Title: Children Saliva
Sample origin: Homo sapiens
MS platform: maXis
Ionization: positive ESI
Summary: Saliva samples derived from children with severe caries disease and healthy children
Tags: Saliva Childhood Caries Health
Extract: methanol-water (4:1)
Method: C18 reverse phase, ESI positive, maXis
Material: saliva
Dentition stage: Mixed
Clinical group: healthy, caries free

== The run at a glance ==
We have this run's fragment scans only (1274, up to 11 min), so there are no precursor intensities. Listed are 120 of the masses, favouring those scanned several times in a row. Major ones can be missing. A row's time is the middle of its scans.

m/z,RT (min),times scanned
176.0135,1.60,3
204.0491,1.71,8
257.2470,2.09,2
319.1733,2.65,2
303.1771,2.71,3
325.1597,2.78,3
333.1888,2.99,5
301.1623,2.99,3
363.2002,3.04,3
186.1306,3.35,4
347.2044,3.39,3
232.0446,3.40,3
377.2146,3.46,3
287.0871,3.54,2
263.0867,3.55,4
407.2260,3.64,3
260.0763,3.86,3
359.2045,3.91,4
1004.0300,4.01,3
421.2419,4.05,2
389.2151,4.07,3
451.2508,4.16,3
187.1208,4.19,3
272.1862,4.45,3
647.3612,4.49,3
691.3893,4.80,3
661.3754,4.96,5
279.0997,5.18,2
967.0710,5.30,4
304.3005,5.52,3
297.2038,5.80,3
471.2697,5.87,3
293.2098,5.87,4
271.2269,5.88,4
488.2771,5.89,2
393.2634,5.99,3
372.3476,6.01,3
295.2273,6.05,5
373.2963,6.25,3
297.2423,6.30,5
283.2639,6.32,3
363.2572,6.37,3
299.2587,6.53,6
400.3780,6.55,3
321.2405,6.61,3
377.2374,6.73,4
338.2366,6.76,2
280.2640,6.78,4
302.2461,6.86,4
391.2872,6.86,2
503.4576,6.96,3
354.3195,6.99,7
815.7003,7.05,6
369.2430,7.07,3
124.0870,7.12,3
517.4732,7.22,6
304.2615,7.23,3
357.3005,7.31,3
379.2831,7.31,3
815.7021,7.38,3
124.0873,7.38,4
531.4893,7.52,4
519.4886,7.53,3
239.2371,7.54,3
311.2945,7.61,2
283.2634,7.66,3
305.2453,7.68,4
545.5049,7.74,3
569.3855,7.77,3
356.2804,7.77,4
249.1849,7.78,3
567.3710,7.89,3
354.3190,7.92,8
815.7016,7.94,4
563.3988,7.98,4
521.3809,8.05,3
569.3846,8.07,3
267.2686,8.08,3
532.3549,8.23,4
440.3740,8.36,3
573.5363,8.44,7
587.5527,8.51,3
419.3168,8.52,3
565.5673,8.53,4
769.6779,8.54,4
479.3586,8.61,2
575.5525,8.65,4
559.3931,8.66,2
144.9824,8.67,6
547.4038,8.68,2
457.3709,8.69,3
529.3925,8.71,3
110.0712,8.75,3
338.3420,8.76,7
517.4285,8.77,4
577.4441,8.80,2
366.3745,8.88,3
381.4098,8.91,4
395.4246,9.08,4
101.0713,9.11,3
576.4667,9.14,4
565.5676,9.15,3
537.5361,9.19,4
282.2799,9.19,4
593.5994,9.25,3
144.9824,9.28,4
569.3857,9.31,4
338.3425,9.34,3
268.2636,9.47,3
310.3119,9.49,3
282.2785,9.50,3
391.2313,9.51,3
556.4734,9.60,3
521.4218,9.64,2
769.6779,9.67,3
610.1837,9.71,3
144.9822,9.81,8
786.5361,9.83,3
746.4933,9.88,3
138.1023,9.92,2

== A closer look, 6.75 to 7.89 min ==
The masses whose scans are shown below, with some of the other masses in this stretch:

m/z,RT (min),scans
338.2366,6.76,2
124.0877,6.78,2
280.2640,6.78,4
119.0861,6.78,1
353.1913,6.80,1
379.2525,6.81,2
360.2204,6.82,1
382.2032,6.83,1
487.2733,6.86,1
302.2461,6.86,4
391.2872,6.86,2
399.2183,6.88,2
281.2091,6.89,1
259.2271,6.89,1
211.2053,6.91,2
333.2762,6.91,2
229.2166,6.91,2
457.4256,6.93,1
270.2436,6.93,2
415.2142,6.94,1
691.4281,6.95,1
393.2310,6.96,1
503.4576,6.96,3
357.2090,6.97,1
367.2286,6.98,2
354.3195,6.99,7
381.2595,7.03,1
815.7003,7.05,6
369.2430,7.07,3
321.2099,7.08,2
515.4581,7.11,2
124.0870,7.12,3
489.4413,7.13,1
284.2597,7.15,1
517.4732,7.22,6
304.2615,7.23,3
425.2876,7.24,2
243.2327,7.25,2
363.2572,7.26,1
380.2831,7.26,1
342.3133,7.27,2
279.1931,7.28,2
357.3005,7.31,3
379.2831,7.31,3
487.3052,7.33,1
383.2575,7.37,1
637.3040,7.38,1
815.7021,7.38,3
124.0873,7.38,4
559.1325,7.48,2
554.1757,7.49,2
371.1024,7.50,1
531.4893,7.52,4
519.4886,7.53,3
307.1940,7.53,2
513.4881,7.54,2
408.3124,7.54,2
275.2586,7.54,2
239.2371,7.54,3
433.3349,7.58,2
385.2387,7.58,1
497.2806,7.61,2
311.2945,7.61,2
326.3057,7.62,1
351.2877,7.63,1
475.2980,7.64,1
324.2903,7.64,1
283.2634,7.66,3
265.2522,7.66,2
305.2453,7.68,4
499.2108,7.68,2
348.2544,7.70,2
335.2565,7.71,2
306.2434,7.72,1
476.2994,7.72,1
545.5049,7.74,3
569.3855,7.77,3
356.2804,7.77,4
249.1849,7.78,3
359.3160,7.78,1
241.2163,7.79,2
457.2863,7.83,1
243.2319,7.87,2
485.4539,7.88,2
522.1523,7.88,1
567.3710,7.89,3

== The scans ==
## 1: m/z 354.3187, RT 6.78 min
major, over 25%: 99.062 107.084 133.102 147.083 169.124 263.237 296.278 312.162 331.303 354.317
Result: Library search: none. No formula scored well. Small ions: 133.102 C10H13+.

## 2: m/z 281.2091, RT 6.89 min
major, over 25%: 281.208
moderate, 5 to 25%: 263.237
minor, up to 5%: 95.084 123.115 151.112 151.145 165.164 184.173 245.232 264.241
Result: Best ion formula, uncertain: C15H30NaO3+. This ion alone may not settle the call.

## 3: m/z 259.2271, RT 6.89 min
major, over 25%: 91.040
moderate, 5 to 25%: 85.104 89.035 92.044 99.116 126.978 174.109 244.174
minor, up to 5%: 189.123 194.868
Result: Ion formula C15H31O3+; adduct and structure open. This scan alone may not settle the call.

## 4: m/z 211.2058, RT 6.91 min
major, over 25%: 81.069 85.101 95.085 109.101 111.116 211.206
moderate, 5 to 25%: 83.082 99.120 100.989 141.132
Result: Ion formula C14H27O+; adduct and structure open.
Assigned peaks:
- m/z 211.206 C14H27O+ precursor
- m/z 111.116 C8H15+
- m/z 109.101 C8H13+
- m/z 95.085 C7H11+
- m/z 85.101 C6H13+

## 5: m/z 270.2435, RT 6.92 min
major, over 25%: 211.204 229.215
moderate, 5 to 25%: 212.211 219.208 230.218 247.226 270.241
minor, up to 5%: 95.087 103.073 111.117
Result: Ion formula C16H32NO2+; adduct and structure open. This scan alone may not settle the call.
Assigned peaks:
- m/z 270.241 C16H32NO2+ precursor
- m/z 229.215 C14H29O2+ (loss of C2H3N)
- m/z 111.117 C8H15+

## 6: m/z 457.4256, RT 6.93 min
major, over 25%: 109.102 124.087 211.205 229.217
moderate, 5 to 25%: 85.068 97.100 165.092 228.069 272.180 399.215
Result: Best ion formula, uncertain: C28H57O4+.

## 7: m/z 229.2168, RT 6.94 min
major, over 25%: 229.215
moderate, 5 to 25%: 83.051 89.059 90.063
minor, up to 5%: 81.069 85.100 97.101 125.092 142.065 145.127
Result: Ion C14H29O2+, likely [M+H]+ of C14H28O2; structure open.

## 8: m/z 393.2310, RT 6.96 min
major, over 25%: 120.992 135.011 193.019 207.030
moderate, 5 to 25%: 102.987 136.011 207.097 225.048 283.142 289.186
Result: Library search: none. No formula scored well.

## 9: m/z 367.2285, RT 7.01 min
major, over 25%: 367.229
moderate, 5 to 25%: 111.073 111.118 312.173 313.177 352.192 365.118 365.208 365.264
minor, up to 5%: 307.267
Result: Best ion formula, uncertain: C24H31O3+. This scan alone may not settle the call.

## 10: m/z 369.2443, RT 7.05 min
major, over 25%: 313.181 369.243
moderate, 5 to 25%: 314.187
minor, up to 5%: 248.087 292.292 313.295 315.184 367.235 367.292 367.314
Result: Ion C19H38NaO3S+, likely [M+Na]+ of C19H38O3S; structure open. This ion alone may not settle the call.
Assigned peaks:
- m/z 369.243 C19H38NaO3S+ precursor
- m/z 313.181 C15H30NaO3S+ (loss of C4H8)

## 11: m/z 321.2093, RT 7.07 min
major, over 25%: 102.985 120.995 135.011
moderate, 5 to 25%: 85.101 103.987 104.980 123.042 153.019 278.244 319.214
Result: Ion C16H33O4S+, likely [M+H]+ of C16H32O4S; structure open.
Assigned peaks:
- m/z 135.011 C4H7O3S+
- m/z 120.995 C3H5O3S+
- m/z 102.985 C3H3O2S+
- m/z 85.101 C6H13+

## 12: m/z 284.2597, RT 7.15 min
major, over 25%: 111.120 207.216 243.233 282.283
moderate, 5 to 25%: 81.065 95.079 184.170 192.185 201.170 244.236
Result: Best ion formula, uncertain: C17H34NO2+. Some main peaks are unassigned, so the spectrum may be mixed.

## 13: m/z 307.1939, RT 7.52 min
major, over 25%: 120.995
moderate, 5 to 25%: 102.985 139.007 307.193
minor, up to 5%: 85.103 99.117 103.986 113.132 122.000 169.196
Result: Ion C15H31O4S+, likely [M+H]+ of C15H30O4S; structure open.
Assigned peaks:
- m/z 307.193 C15H31O4S+ precursor
- m/z 139.007 C3H7O4S+
- m/z 120.995 C3H5O3S+
- m/z 102.985 C3H3O2S+

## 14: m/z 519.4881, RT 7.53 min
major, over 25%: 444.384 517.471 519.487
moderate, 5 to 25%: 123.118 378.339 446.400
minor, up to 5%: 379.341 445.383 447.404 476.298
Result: Best ion formula, uncertain: C33H63N2O2+. This scan alone may not settle the call.

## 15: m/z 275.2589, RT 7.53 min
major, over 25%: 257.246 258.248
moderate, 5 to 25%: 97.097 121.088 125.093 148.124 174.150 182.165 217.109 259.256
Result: Ion formula C16H35O3+; adduct and structure open. May be an in-source fragment. Some main peaks are unassigned, so the spectrum may be mixed.

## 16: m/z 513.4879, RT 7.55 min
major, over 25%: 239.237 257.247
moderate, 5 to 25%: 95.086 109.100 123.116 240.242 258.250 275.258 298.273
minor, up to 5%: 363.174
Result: Ion formula C32H65O4+; adduct and structure open.
Assigned peaks:
- m/z 275.258 C16H35O3+
- m/z 257.247 C16H33O2+
- m/z 239.237 C16H31O+
- m/z 95.086 C7H11+

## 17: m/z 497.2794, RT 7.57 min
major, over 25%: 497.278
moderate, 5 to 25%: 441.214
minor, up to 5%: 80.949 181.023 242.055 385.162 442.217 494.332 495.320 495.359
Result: [M+Na]+ of C28H43O4P; best candidate, uncertain: bis(2,4-ditert-butylphenyl) hydrogen phosphate, CC(C)(C)c1ccc(OP(=O)(O)Oc2ccc(C(C)(C)C)cc2C(C)(C)C)c(C(C)(C)C)c1. This ion alone may not settle the call.
Assigned peaks:
- m/z 497.278 C28H43NaO4P+ precursor
- m/z 441.214 C24H35NaO4P+ (loss of C4H8)

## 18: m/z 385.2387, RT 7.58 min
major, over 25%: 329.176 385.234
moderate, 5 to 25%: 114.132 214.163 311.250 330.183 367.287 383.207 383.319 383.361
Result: Best ion formula, uncertain: C24H33O4+. This scan alone may not settle the call.
Assigned peaks:
- m/z 385.234 C24H33O4+ precursor
- m/z 330.183 C20H26O4+•
- m/z 329.176 C20H25O4+ (loss of C4H8)

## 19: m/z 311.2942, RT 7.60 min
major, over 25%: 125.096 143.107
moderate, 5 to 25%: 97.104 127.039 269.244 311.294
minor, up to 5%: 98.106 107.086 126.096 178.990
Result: Ion C20H39O2+, likely [M+H]+ of C20H38O2; structure open. This scan alone may not settle the call.
Assigned peaks:
- m/z 311.294 C20H39O2+ precursor
- m/z 143.107 C8H15O2+
- m/z 125.096 C8H13O+
- m/z 107.086 C8H11+

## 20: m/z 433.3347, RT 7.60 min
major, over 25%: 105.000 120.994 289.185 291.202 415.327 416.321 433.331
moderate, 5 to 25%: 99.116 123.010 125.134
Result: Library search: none. No formula scored well. Small ions: 99.116 C7H15+.

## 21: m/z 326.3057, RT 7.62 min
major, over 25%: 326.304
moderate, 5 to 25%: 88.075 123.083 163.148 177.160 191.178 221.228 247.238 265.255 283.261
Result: Ion formula C20H40NO2+; adduct and structure open.

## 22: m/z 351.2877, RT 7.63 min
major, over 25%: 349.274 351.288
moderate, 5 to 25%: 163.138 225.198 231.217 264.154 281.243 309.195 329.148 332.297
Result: Best ion formula, uncertain: C20H40NaO3+. This ion alone may not settle the call.

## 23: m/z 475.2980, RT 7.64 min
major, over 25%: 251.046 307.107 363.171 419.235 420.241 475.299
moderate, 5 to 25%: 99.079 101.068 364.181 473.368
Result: Appears at about the same time as scan 17, and together they fit one molecule, C28H43O4P, as [M+Na]+ there and [M+H]+ here. [M+H]+ of C28H43O4P; best candidate, uncertain: bis(2,4-ditert-butylphenyl) hydrogen phosphate, CC(C)(C)c1ccc(OP(=O)(O)Oc2ccc(C(C)(C)C)cc2C(C)(C)C)c(C(C)(C)C)c1.
Chance of each structure for C28H43O4P [M+H]+:
- bis(2,4-ditert-butylphenyl) hydrogen phosphate, CC(C)(C)c1ccc(OP(=O)(O)Oc2ccc(C(C)(C)C)cc2C(C)(C)C)c(C(C)(C)C)c1: 0.54
- bis(3,5-ditert-butylphenyl) hydrogen phosphate, CC(C)(C)c1cc(OP(=O)(O)Oc2cc(C(C)(C)C)cc(C(C)(C)C)c2)cc(C(C)(C)C)c1: 0.04
- something else: 0.42
Assigned peaks:
- m/z 475.299 C28H44O4P+ precursor
- m/z 419.235 C24H36O4P+ (loss of C4H8)
- m/z 364.181 C20H29O4P+•
- m/z 363.171 C20H28O4P+
- m/z 307.107 C16H20O4P+
- m/z 251.046 C12H12O4P+

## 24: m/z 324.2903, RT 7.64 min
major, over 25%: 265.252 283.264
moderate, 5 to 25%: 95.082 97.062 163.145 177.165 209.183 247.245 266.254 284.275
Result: Best ion formula, uncertain: C20H38NO2+. This ion alone may not settle the call.
Assigned peaks:
- m/z 283.264 C18H35O2+ (loss of C2H3N)
- m/z 265.252 C18H33O+ (loss of C2H5NO)
- m/z 177.165 C13H21+

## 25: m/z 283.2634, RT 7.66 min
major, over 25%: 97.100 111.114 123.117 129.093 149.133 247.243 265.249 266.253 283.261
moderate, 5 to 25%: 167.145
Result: Ion formula C18H35O2+; adduct and structure open. This scan alone may not settle the call.

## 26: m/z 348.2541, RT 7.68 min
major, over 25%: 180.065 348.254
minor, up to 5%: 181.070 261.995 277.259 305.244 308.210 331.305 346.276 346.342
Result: Best ion formula, uncertain: C21H34NO3+. This scan alone may not settle the call.
Assigned peaks:
- m/z 348.254 C21H34NO3+ precursor
- m/z 180.065 C9H10NO3+

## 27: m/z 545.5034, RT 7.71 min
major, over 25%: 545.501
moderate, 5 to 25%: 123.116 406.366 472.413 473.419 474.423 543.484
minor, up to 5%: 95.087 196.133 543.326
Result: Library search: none. Ranked ion formulas (unconfirmed): C35H65N2O2+, score 0.33. Small ions: 95.087 C7H11+.

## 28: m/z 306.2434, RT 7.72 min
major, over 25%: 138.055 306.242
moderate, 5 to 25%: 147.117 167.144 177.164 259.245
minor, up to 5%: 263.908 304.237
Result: Best ion formula, uncertain: C19H32NO2+.
Assigned peaks:
- m/z 306.242 C19H32NO2+ precursor
- m/z 177.164 C13H21+
- m/z 147.117 C11H15+
- m/z 138.055 C7H8NO2+

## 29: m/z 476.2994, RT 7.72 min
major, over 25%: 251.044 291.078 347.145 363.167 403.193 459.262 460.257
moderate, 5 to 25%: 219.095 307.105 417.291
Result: Best ion formula, uncertain: C28H44O4P+. The selected precursor is its M+1 isotope peak.

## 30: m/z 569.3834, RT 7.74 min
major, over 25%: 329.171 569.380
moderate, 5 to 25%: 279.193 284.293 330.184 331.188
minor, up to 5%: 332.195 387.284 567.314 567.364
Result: Best ion formula, uncertain: C35H53O6+. This scan alone may not settle the call.

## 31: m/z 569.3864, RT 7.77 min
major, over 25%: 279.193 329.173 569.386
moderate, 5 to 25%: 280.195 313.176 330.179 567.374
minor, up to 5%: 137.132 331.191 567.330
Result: Best ion formula, uncertain: C35H53O6+. This scan alone may not settle the call.
Chance of each structure for C35H52O6 [M+H]+:
- CC(C)=CCCC1(C)C(CC=C(C)C)CC2(CC=C(C)C)C(=O)C3=C(OC(C(C)(C)O)C3O)C1(C(=O)C(C)C)C2=O: 0.21
- CC(C)=CCCC1(C)C(CC=C(C)C)CC2(CC=C(C)C)C(=O)C1(C(=O)C(C)C)C(=O)C1=C2OC(C(C)(C)O)C1O: 0.04
- something else: 0.75
Assigned peaks:
- m/z 569.386 C35H53O6+ precursor
- m/z 331.191 C20H27O4+
- m/z 329.173 C20H25O4+
- m/z 279.193 C17H27O3+
- m/z 137.132 C10H17+

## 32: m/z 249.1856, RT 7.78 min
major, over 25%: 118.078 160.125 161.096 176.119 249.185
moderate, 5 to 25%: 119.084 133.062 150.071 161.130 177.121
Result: Ion C16H25O2+, likely [M+H]+ of C16H24O2; structure open. This scan alone may not settle the call.
Assigned peaks:
- m/z 249.185 C16H25O2+ precursor
- m/z 176.119 C12H16O+•
- m/z 161.096 C11H13O+ (loss of C5H12O)
- m/z 160.125 C12H16+•
- m/z 118.078 C9H10+•

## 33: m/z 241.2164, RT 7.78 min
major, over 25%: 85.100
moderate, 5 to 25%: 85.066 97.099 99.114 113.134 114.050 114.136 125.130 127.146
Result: Ion formula C15H29O2+; adduct and structure open. This scan alone may not settle the call.
Assigned peaks:
- m/z 85.100 C6H13+
- m/z 85.066 C5H9O+

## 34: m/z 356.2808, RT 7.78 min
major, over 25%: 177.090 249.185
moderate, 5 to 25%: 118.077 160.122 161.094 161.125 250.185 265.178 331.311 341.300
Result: Ion C20H38NO4+, likely [M+NH4]+ of C20H34O4; structure open. Some main peaks are unassigned, so the spectrum may be mixed.

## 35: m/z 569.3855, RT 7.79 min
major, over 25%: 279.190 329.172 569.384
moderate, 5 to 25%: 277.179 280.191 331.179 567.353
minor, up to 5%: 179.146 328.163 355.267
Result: Best ion formula, uncertain: C35H53O6+. This scan alone may not settle the call.

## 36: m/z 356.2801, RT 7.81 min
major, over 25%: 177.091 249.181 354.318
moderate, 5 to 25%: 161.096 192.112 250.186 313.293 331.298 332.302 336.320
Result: Best ion formula, uncertain: C20H38NO4+. This scan alone may not settle the call. Some main peaks are unassigned, so the spectrum may be mixed.

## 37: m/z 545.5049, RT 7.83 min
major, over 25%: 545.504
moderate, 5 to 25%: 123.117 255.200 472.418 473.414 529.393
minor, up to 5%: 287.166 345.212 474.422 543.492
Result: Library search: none. No formula scored well. Small ions: 123.117 C9H15+.

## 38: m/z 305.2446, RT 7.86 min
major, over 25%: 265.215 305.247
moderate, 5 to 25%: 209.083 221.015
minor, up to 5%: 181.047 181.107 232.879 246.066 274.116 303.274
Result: Ion formula C18H34NaO2+; adduct and structure open. This ion alone may not settle the call.

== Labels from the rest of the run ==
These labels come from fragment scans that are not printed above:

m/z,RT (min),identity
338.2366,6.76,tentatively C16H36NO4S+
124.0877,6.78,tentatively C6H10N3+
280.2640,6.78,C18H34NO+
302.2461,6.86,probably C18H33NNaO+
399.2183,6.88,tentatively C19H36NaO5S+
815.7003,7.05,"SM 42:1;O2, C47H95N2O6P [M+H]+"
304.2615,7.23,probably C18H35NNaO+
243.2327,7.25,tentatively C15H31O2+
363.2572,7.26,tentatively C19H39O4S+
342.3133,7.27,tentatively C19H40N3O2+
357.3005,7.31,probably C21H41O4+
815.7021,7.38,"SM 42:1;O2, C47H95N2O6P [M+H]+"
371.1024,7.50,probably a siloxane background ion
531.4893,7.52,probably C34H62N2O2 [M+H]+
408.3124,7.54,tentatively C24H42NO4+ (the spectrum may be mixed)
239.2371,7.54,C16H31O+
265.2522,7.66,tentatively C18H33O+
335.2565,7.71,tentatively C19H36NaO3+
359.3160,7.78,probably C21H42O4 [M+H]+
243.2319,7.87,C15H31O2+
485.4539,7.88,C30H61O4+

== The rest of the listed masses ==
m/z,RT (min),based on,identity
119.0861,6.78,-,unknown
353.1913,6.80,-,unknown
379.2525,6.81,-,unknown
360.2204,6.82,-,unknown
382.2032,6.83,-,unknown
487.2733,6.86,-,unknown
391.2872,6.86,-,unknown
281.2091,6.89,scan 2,tentatively C15H30NaO3+
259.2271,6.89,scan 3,probably C15H31O3+
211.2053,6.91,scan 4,C14H27O+
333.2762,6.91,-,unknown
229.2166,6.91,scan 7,probably C14H28O2 [M+H]+
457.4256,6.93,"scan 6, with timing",probably [2M+H]+ of the molecule that gives 229.2166 (C14H28O2)
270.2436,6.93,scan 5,probably C16H32NO2+
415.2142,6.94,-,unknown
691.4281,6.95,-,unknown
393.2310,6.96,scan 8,unknown
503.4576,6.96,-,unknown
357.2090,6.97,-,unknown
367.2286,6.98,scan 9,tentatively C24H31O3+
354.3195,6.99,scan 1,unknown
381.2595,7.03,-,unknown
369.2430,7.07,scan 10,probably C19H38O3S [M+Na]+
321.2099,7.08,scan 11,probably C16H32O4S [M+H]+
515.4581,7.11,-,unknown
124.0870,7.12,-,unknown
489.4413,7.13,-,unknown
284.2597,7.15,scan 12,tentatively C17H34NO2+ (the spectrum may be mixed)
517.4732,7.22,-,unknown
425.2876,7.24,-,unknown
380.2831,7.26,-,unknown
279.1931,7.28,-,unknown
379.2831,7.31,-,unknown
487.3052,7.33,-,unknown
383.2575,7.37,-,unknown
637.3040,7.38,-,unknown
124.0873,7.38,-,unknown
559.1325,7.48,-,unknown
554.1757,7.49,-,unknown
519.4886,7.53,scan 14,tentatively C33H63N2O2+
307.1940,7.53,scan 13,probably C15H30O4S [M+H]+
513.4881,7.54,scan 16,C32H65O4+
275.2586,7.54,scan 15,probably C16H35O3+ (the spectrum may be mixed)
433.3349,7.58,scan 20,unknown
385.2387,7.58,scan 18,tentatively C24H33O4+
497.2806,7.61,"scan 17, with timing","probably [M+Na]+ of the molecule that gives 475.2980 (C28H43O4P), usually a lab contaminant"
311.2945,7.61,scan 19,probably C20H38O2 [M+H]+
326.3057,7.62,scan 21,probably C20H40NO2+
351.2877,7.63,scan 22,tentatively C20H40NaO3+
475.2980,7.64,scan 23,"tentatively bis(2,4-ditert-butylphenyl) hydrogen phosphate, C28H43O4P [M+H]+, usually a lab contaminant"
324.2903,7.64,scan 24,tentatively C20H38NO2+
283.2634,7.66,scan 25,probably C18H35O2+
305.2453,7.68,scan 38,probably C18H34NaO2+
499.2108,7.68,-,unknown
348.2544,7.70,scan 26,tentatively C21H34NO3+
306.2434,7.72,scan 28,tentatively C19H32NO2+
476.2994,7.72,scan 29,perhaps an isotope peak of C28H44O4P+
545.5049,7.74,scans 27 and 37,unknown
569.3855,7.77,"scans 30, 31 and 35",tentatively C35H53O6+
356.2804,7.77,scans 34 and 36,probably C20H34O4 [M+NH4]+ (the spectrum may be mixed)
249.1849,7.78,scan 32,probably C16H24O2 [M+H]+
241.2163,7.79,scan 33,probably C15H29O2+
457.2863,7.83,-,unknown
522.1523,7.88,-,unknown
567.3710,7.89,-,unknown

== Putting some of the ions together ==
- At 6.91 min, 2 masses probably come from one molecule, C14H28O2: 229.2166 [M+H]+ and 457.4256 [2M+H]+.
- At 7.64 min, 2 masses probably come from one molecule, tentatively bis(2,4-ditert-butylphenyl) hydrogen phosphate (C28H43O4P), usually a lab contaminant: 475.2980 [M+H]+ and 497.2806 [M+Na]+.